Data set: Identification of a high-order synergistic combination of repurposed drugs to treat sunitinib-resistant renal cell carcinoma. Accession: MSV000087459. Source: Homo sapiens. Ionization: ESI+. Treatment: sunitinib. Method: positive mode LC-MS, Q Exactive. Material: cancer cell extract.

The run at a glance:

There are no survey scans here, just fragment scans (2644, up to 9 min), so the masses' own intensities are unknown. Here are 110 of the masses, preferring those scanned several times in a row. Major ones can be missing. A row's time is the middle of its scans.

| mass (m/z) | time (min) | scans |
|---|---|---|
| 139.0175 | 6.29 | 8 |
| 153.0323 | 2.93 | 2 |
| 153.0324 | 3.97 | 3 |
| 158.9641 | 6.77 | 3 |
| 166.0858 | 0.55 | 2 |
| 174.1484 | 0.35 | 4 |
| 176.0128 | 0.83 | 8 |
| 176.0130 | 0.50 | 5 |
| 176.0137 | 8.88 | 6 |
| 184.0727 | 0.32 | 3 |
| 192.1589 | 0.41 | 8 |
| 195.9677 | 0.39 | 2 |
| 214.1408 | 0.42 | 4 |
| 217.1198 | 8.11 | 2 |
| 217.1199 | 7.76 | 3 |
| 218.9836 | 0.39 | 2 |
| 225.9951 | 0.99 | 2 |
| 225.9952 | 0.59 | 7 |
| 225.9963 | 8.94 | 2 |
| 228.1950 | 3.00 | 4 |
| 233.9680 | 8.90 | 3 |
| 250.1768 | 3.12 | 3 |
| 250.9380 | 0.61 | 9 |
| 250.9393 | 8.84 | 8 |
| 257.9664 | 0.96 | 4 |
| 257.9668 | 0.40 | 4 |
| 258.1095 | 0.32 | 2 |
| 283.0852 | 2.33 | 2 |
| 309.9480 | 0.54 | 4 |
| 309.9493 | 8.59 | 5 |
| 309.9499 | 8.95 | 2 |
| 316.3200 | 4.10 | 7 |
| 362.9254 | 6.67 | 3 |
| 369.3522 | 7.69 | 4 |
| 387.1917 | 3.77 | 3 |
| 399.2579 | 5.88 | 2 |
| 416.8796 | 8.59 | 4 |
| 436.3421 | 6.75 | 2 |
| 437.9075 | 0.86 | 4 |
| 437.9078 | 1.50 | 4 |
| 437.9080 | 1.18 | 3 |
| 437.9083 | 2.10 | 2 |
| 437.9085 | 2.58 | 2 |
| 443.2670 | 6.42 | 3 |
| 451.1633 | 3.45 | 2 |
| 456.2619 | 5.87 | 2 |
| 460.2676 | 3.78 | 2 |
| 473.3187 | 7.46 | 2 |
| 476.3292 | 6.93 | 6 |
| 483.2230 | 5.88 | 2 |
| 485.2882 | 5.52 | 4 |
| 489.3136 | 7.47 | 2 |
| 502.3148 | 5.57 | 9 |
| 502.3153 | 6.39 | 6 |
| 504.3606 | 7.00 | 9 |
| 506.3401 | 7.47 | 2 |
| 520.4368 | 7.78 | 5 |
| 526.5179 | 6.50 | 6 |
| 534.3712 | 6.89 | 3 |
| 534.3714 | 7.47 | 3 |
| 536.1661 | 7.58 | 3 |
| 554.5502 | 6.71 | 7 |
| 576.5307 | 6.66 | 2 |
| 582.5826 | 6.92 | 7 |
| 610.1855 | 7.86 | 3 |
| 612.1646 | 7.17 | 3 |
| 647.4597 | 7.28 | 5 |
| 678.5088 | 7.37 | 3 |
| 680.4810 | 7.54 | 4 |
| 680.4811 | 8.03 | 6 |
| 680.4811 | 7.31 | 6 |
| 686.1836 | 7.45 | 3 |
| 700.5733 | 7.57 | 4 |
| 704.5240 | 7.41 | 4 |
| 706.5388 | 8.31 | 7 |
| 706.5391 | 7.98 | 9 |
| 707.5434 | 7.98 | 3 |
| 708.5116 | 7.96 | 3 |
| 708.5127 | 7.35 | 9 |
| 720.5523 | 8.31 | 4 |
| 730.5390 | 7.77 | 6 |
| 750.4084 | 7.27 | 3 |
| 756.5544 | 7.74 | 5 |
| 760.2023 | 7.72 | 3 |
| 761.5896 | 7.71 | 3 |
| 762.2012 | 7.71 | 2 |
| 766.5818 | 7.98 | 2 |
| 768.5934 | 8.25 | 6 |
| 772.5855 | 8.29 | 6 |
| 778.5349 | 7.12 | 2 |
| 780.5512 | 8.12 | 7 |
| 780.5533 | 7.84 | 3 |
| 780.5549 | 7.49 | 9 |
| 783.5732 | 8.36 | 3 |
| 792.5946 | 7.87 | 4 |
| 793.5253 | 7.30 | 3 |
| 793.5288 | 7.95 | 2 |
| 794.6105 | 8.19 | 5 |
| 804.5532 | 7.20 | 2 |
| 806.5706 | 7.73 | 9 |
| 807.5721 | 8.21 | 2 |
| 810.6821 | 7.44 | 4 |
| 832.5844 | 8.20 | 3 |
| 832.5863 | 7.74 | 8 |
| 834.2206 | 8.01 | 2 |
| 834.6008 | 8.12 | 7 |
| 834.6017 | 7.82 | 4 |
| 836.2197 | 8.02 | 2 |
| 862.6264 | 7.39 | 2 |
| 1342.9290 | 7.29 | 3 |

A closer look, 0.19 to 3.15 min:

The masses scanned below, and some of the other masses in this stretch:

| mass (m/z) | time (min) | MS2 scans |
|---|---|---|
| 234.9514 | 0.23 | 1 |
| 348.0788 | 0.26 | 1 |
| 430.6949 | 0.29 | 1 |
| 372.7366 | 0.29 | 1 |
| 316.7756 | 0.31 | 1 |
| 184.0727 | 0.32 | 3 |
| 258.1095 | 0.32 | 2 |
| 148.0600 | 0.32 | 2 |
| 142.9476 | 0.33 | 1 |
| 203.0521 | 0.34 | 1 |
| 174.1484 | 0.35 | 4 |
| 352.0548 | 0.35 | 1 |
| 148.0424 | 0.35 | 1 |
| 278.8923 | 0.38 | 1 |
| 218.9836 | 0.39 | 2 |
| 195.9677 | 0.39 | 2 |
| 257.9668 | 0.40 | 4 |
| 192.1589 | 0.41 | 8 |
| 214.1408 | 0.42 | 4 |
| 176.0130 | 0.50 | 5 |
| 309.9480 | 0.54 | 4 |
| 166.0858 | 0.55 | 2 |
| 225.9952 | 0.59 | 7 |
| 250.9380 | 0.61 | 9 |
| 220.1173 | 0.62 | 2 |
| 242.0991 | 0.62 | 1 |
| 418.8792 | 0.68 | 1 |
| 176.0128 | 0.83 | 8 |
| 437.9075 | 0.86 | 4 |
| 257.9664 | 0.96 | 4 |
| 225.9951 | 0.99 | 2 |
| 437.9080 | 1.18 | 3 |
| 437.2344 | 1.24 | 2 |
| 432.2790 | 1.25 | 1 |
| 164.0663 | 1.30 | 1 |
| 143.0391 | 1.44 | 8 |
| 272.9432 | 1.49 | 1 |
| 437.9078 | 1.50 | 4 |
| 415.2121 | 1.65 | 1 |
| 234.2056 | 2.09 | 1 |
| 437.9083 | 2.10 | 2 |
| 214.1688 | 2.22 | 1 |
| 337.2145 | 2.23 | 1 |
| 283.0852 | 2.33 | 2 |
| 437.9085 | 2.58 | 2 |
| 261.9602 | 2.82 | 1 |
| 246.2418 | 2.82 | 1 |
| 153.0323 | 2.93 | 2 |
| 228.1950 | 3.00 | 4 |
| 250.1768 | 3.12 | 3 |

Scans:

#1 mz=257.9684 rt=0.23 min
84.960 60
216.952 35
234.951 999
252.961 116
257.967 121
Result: Likely inorganic or metal-containing ion. A better scan would help confirm this.

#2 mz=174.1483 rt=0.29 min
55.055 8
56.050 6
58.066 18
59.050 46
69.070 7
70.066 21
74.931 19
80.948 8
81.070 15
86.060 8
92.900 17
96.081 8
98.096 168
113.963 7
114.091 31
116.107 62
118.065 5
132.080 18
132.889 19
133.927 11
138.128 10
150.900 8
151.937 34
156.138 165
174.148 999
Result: Ion formula C9H20NO2+; adduct and structure open.
Fragment ions:
  55.055 = C4H7+ loss of C5H13NO2
  58.066 = C3H8N+ loss of C6H12O2
  59.050 = C3H7O+ loss of C6H13NO
  69.070 = C5H9+ loss of C4H11NO2
  70.066 = C4H8N+ loss of C5H12O2
  81.070 = C6H9+
  86.060 = C4H8NO+ loss of C5H12O
  96.081 = C6H10N+
  98.096 = C6H12N+ loss of C3H8O2
  114.091 = C6H12NO+ loss of C3H8O
  116.107 = C6H14NO+ loss of C3H6O
  138.128 = C9H16N+ loss of 2 H2O
  156.138 = C9H18NO+ loss of H2O
  174.148 = C9H20NO2+ precursor

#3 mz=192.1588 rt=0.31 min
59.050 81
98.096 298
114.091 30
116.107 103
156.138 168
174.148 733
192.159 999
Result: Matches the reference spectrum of Triisopropanolamine. Formula C9H21NO3, ion [M+H]+, structure CC(O)CN(CC(C)O)CC(C)O.
Fragment ions:
  59.050 = C3H7O+ loss of C6H15NO2
  98.096 = C6H12N+
  114.091 = C6H12NO+
  116.107 = C6H14NO+ loss of C3H8O2
  156.138 = C9H18NO+ loss of 2 H2O
  174.148 = C9H20NO2+ loss of H2O
  192.159 = C9H22NO3+ precursor

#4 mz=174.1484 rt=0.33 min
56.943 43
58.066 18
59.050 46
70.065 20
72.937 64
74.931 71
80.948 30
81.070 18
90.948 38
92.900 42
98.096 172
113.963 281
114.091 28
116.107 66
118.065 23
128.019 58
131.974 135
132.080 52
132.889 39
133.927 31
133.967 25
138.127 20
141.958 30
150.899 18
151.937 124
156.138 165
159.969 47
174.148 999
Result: Elutes with scan 3, and together they fit one molecule, C9H21NO3, as [M+H]+ there and [M+H-H2O]+ here. So this ion is probably C9H20NO2+.

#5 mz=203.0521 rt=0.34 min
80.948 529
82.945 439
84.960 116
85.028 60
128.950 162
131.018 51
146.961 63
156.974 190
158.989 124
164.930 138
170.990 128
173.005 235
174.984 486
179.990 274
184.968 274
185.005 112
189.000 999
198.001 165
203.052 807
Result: Probably not a sample metabolite as such: iron adduct ion, FeC11H15+.

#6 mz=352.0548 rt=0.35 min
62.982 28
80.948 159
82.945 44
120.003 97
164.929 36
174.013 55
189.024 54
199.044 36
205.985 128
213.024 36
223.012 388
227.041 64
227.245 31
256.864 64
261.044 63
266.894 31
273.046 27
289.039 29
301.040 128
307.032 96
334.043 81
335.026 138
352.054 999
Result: Precursor loses H2O to 334.043, CH3NO to 307.032, C5H7NO3 to 223.012.

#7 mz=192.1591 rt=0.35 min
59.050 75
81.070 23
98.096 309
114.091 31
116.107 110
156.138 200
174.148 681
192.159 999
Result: [M+H]+, C9H21NO3, CC(O)CN(CC(C)O)CC(C)O, Triisopropanolamine [level 2].
Fragment ions:
  59.050 = C3H7O+ loss of C6H15NO2
  81.070 = C6H9+
  98.096 = C6H12N+
  114.091 = C6H12NO+
  116.107 = C6H14NO+ loss of C3H8O2
  156.138 = C9H18NO+ loss of 2 H2O
  174.148 = C9H20NO2+ loss of H2O
  192.159 = C9H22NO3+ precursor

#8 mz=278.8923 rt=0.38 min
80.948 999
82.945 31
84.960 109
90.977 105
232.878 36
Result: Likely inorganic or metal-containing ion.

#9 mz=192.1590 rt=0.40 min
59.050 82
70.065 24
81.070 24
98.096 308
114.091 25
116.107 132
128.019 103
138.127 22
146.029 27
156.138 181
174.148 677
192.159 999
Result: C9H21NO3, seen as [M+H]+. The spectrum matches Triisopropanolamine, CC(O)CN(CC(C)O)CC(C)O (MSI level 2).
Fragment ions:
  59.050 = C3H7O+ loss of C6H15NO2
  81.070 = C6H9+
  98.096 = C6H12N+
  114.091 = C6H12NO+
  116.107 = C6H14NO+ loss of C3H8O2
  138.127 = C9H16N+ loss of 3 H2O
  156.138 = C9H18NO+ loss of 2 H2O
  174.148 = C9H20NO2+ loss of H2O
  192.159 = C9H22NO3+ precursor

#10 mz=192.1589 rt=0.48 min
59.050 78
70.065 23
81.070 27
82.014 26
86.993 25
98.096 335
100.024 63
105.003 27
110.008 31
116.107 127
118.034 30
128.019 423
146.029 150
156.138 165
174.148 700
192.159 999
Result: Best structure, with high confidence: Triisopropanolamine, CC(O)CN(CC(C)O)CC(C)O (C9H21NO3, [M+H]+). Class: Organonitrogen compounds.
Candidates for C9H21NO3 [M+H]+, with the chance of each:
  Triisopropanolamine, CC(O)CN(CC(C)O)CC(C)O (0.90)
  something else (0.10)
Fragment ions:
  59.050 = C3H7O+ loss of C6H15NO2
  98.096 = C6H12N+
  116.107 = C6H14NO+ loss of C3H8O2
  156.138 = C9H18NO+ loss of 2 H2O
  174.148 = C9H20NO2+ loss of H2O
  192.159 = C9H22NO3+ precursor

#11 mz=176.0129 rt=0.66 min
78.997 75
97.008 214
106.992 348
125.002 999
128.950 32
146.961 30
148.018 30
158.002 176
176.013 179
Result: Level 4: C4H5N3O3S | [M+H]+.
Fragment ions:
  158.002 = C4H4N3O2S+ loss of H2O
  176.013 = C4H6N3O3S+ precursor

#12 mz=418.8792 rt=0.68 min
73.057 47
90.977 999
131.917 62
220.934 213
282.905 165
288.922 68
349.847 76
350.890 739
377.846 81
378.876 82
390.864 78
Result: Likely inorganic or metal-containing ion.

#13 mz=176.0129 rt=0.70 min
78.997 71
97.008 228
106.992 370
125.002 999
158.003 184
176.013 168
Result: Level 4: C4H5N3O3S | [M+H]+.
Fragment ions:
  158.003 = C4H4N3O2S+ loss of H2O
  176.013 = C4H6N3O3S+ precursor

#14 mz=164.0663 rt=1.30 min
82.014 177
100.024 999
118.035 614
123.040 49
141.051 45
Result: Probably not a sample metabolite as such: magnesium adduct ion, MgC6H10N3O+.

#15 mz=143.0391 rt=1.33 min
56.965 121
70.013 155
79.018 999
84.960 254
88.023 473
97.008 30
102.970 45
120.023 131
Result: Ranked ion formulas (unconfirmed): C4H7N4S+ 0.12.

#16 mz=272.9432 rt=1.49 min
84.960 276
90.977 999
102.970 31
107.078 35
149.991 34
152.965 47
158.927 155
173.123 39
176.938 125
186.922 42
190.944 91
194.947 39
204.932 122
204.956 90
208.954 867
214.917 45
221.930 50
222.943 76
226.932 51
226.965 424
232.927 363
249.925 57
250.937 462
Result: Likely inorganic or metal-containing ion.

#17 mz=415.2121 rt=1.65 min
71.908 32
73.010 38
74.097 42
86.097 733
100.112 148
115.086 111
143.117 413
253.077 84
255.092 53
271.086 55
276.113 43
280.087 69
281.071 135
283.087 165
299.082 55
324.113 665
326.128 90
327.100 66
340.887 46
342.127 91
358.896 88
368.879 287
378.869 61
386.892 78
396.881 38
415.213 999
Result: Tentative composition C22H28FN4O3+.
Fragment ions:
  73.010 = C3H2FO+
  74.097 = C4H12N+
  86.097 = C5H12N+
  100.112 = C6H14N+
  115.086 = C5H11N2O+
  143.117 = C7H15N2O+
  253.077 = C15H10FN2O+ loss of C7H18N2O2
  271.086 = C15H12FN2O2+ loss of C7H16N2O
  276.113 = C14H15FN3O2+ loss of C8H13NO
  283.087 = C16H12FN2O2+ loss of C6H16N2O
  299.082 = C16H12FN2O3+ loss of C6H16N2
  326.128 = C18H17FN3O2+ loss of C4H11NO
  342.127 = C18H17FN3O3+ loss of C4H11N
  415.213 = C22H28FN4O3+ precursor

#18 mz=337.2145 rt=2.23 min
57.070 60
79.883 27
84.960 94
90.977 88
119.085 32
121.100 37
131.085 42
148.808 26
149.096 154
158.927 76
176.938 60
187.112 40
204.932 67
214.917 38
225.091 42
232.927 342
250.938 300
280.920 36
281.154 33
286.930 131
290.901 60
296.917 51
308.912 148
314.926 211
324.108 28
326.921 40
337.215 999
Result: Tentative composition C23H29O2+. May be an in-source fragment.

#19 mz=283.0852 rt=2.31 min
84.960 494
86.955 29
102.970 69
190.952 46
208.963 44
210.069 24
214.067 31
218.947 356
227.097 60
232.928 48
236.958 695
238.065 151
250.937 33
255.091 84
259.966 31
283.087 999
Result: Precursor loses CO to 255.091, CH3NO to 238.065.

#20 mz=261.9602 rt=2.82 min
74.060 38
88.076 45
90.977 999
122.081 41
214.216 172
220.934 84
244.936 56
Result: Likely inorganic or metal-containing ion.

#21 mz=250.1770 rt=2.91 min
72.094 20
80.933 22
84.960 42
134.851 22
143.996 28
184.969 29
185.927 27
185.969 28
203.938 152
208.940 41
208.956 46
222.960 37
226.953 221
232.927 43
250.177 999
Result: Ion formula C13H25NNaO2+; adduct and structure open. This ion alone may not settle the call.

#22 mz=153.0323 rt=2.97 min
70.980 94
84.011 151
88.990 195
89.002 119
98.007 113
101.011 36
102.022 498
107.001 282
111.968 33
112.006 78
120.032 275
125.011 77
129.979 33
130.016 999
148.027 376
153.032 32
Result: Probably not a sample metabolite as such: magnesium adduct ion, MgC5H9N2S+.

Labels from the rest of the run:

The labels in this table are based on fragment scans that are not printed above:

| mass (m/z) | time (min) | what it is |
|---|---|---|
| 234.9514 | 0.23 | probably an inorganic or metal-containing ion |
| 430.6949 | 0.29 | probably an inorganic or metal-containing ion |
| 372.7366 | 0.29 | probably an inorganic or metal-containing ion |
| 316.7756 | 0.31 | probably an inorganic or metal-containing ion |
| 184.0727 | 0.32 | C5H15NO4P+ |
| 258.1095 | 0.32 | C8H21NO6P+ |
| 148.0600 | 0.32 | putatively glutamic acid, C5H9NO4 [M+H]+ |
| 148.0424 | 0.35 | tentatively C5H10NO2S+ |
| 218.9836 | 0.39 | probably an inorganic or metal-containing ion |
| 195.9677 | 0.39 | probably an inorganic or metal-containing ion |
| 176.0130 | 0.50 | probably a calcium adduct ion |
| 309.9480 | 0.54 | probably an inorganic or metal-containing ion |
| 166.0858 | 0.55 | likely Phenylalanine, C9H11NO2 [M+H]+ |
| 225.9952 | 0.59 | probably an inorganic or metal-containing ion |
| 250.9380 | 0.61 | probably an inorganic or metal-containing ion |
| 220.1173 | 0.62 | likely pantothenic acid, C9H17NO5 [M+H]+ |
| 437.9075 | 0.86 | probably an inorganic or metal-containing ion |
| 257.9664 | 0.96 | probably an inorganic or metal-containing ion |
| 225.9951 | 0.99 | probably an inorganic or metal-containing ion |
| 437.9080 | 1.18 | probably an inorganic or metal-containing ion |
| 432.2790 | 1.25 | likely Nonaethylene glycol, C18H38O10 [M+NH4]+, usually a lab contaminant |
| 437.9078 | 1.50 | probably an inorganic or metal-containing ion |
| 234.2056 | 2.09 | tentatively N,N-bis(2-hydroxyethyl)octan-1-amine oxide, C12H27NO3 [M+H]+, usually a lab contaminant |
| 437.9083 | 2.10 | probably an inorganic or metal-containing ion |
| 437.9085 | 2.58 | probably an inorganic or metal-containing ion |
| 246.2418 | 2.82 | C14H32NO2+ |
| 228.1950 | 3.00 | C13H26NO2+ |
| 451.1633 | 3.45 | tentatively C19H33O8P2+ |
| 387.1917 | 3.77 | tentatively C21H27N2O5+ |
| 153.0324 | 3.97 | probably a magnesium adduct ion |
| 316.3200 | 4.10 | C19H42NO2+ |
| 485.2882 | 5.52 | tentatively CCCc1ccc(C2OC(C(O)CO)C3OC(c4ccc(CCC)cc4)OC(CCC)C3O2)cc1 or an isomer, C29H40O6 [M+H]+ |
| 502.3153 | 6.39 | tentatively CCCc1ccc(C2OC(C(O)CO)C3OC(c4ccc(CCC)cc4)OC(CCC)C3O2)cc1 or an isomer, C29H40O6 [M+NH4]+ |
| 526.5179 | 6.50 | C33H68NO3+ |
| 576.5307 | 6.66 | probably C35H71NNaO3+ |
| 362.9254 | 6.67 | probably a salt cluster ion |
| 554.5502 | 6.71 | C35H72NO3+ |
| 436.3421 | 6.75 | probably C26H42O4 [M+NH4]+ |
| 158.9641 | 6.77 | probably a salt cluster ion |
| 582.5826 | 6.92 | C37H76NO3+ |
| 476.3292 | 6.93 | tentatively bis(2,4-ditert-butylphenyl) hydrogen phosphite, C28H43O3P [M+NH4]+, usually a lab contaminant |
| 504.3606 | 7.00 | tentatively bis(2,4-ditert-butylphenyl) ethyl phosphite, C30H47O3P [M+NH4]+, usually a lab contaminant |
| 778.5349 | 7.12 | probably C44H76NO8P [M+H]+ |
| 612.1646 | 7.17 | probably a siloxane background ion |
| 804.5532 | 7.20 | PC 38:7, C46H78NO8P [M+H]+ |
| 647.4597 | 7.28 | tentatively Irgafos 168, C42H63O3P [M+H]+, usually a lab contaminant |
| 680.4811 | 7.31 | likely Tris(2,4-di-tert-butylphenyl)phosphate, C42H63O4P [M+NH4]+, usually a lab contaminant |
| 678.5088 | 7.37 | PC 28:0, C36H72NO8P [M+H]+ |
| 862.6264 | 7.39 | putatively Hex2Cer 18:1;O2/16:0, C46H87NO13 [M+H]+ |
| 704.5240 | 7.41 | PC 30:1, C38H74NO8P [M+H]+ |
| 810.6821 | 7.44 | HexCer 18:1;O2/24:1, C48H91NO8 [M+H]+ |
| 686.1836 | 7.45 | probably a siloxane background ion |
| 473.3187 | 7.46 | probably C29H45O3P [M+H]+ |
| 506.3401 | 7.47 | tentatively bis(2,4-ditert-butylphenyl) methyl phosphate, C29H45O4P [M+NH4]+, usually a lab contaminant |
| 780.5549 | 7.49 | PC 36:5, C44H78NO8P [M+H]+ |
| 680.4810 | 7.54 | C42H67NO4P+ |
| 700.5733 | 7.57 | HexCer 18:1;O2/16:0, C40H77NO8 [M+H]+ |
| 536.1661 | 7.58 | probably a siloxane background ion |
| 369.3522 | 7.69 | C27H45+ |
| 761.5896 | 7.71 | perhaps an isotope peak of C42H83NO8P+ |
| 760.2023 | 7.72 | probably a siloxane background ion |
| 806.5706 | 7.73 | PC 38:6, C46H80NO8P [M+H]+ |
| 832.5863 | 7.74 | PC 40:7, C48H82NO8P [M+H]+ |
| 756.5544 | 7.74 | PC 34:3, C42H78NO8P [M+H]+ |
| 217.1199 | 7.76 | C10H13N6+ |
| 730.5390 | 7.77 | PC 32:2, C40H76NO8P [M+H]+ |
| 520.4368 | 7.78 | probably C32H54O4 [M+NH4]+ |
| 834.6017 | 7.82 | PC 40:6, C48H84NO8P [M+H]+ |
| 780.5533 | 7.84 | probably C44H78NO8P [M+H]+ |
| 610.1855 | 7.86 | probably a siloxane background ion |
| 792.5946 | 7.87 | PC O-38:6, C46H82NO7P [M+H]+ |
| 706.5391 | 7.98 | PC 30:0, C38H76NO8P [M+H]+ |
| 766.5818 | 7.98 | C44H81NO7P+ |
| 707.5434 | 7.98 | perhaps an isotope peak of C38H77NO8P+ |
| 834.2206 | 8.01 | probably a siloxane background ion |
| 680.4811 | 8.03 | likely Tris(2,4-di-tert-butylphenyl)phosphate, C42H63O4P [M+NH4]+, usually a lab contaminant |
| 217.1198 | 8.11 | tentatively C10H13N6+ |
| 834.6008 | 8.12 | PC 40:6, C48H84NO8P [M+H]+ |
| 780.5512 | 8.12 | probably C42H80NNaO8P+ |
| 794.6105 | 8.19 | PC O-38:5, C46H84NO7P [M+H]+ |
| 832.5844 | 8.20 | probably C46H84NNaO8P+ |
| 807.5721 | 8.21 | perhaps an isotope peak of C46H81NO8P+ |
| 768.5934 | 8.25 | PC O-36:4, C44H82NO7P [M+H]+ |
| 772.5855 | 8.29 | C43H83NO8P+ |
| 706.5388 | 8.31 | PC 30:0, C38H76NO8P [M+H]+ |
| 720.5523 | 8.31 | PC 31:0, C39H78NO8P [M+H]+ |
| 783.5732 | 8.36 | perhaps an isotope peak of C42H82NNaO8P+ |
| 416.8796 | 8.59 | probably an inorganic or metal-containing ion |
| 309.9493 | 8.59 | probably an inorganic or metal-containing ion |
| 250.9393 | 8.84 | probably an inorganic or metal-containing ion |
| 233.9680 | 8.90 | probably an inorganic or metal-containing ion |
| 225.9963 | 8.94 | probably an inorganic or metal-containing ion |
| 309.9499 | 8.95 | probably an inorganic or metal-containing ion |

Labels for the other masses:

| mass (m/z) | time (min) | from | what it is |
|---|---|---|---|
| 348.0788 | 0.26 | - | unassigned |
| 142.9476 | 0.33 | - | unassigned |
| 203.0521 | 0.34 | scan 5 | probably an iron adduct ion |
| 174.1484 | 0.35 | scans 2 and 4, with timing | probably [M+H-H2O]+ of the molecule that gives 192.1589 (putatively Triisopropanolamine), usually a lab contaminant |
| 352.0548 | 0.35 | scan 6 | unassigned |
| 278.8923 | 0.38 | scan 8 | probably an inorganic or metal-containing ion |
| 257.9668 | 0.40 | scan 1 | probably an inorganic or metal-containing ion |
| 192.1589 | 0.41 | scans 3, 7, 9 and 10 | putatively Triisopropanolamine, C9H21NO3 [M+H]+, usually a lab contaminant |
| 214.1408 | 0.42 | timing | probably [M+Na]+ of the molecule that gives 192.1589 (putatively Triisopropanolamine), usually a lab contaminant |
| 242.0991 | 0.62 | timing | probably [M+Na]+ of the molecule that gives 220.1173 (likely pantothenic acid) |
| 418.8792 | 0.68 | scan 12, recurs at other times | probably an inorganic or metal-containing ion (perhaps background, or a peak's tail) |
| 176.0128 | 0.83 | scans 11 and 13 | probably C4H5N3O3S [M+H]+ |
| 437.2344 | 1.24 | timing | probably [M+Na]+ of the molecule that gives 432.2790 (likely Nonaethylene glycol), usually a lab contaminant |
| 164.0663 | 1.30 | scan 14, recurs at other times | probably a magnesium adduct ion (perhaps background, or a peak's tail) |
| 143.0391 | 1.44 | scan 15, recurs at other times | unassigned (perhaps background, or a peak's tail) |
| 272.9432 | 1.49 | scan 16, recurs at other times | probably an inorganic or metal-containing ion (perhaps background, or a peak's tail) |
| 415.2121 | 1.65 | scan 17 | tentatively C22H28FN4O3+ |
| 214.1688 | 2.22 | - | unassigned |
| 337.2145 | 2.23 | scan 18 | tentatively C23H29O2+ |
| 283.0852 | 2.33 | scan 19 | unassigned |
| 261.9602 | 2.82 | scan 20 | probably an inorganic or metal-containing ion |
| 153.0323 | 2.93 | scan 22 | probably a magnesium adduct ion |
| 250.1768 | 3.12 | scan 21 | probably C13H25NNaO2+ |
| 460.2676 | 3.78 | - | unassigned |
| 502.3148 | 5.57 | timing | probably [M+NH4]+ of the molecule that gives 485.2882 (C29H40O6) |
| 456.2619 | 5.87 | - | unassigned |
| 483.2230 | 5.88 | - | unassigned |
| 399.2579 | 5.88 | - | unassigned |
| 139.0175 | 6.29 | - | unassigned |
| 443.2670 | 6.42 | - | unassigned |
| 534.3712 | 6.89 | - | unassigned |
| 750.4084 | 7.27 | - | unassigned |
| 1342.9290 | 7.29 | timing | probably [2M+NH4]+ of the molecule that gives 680.4811 (likely Tris(2,4-di-tert-butylphenyl)phosphate), usually a lab contaminant |
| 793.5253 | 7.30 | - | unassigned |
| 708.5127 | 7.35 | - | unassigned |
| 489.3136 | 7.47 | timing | probably [M+H]+ of the molecule that gives 506.3401 (tentatively bis(2,4-ditert-butylphenyl) methyl phosphate), usually a lab contaminant |
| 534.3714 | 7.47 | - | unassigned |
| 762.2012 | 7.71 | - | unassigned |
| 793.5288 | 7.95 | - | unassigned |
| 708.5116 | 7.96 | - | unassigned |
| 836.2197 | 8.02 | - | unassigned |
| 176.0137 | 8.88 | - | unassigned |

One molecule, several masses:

- At 0.41 min, 3 masses probably come from one molecule, putatively Triisopropanolamine (C9H21NO3), usually a lab contaminant: 192.1589 [M+H]+, 214.1408 [M+Na]+ and 174.1484 [M+H-H2O]+.
- At 0.62 min, 2 masses probably come from one molecule, likely pantothenic acid (C9H17NO5): 220.1173 [M+H]+ and 242.0991 [M+Na]+.
- At 1.25 min, 2 masses probably come from one molecule, likely Nonaethylene glycol (C18H38O10), usually a lab contaminant: 432.2790 [M+NH4]+ and 437.2344 [M+Na]+.
- At 5.52 min, 2 masses probably come from one molecule, tentatively CCCc1ccc(C2OC(C(O)CO)C3OC(c4ccc(CCC)cc4)OC(CCC)C3O2)cc1 or an isomer (C29H40O6): 485.2882 [M+H]+ and 502.3148 [M+NH4]+.
- At 7.31 min, 2 masses probably come from one molecule, likely Tris(2,4-di-tert-butylphenyl)phosphate (C42H63O4P), usually a lab contaminant: 680.4811 [M+NH4]+ and 1342.9290 [2M+NH4]+.
- At 7.47 min, 2 masses probably come from one molecule, tentatively bis(2,4-ditert-butylphenyl) methyl phosphate (C29H45O4P), usually a lab contaminant: 506.3401 [M+NH4]+ and 489.3136 [M+H]+.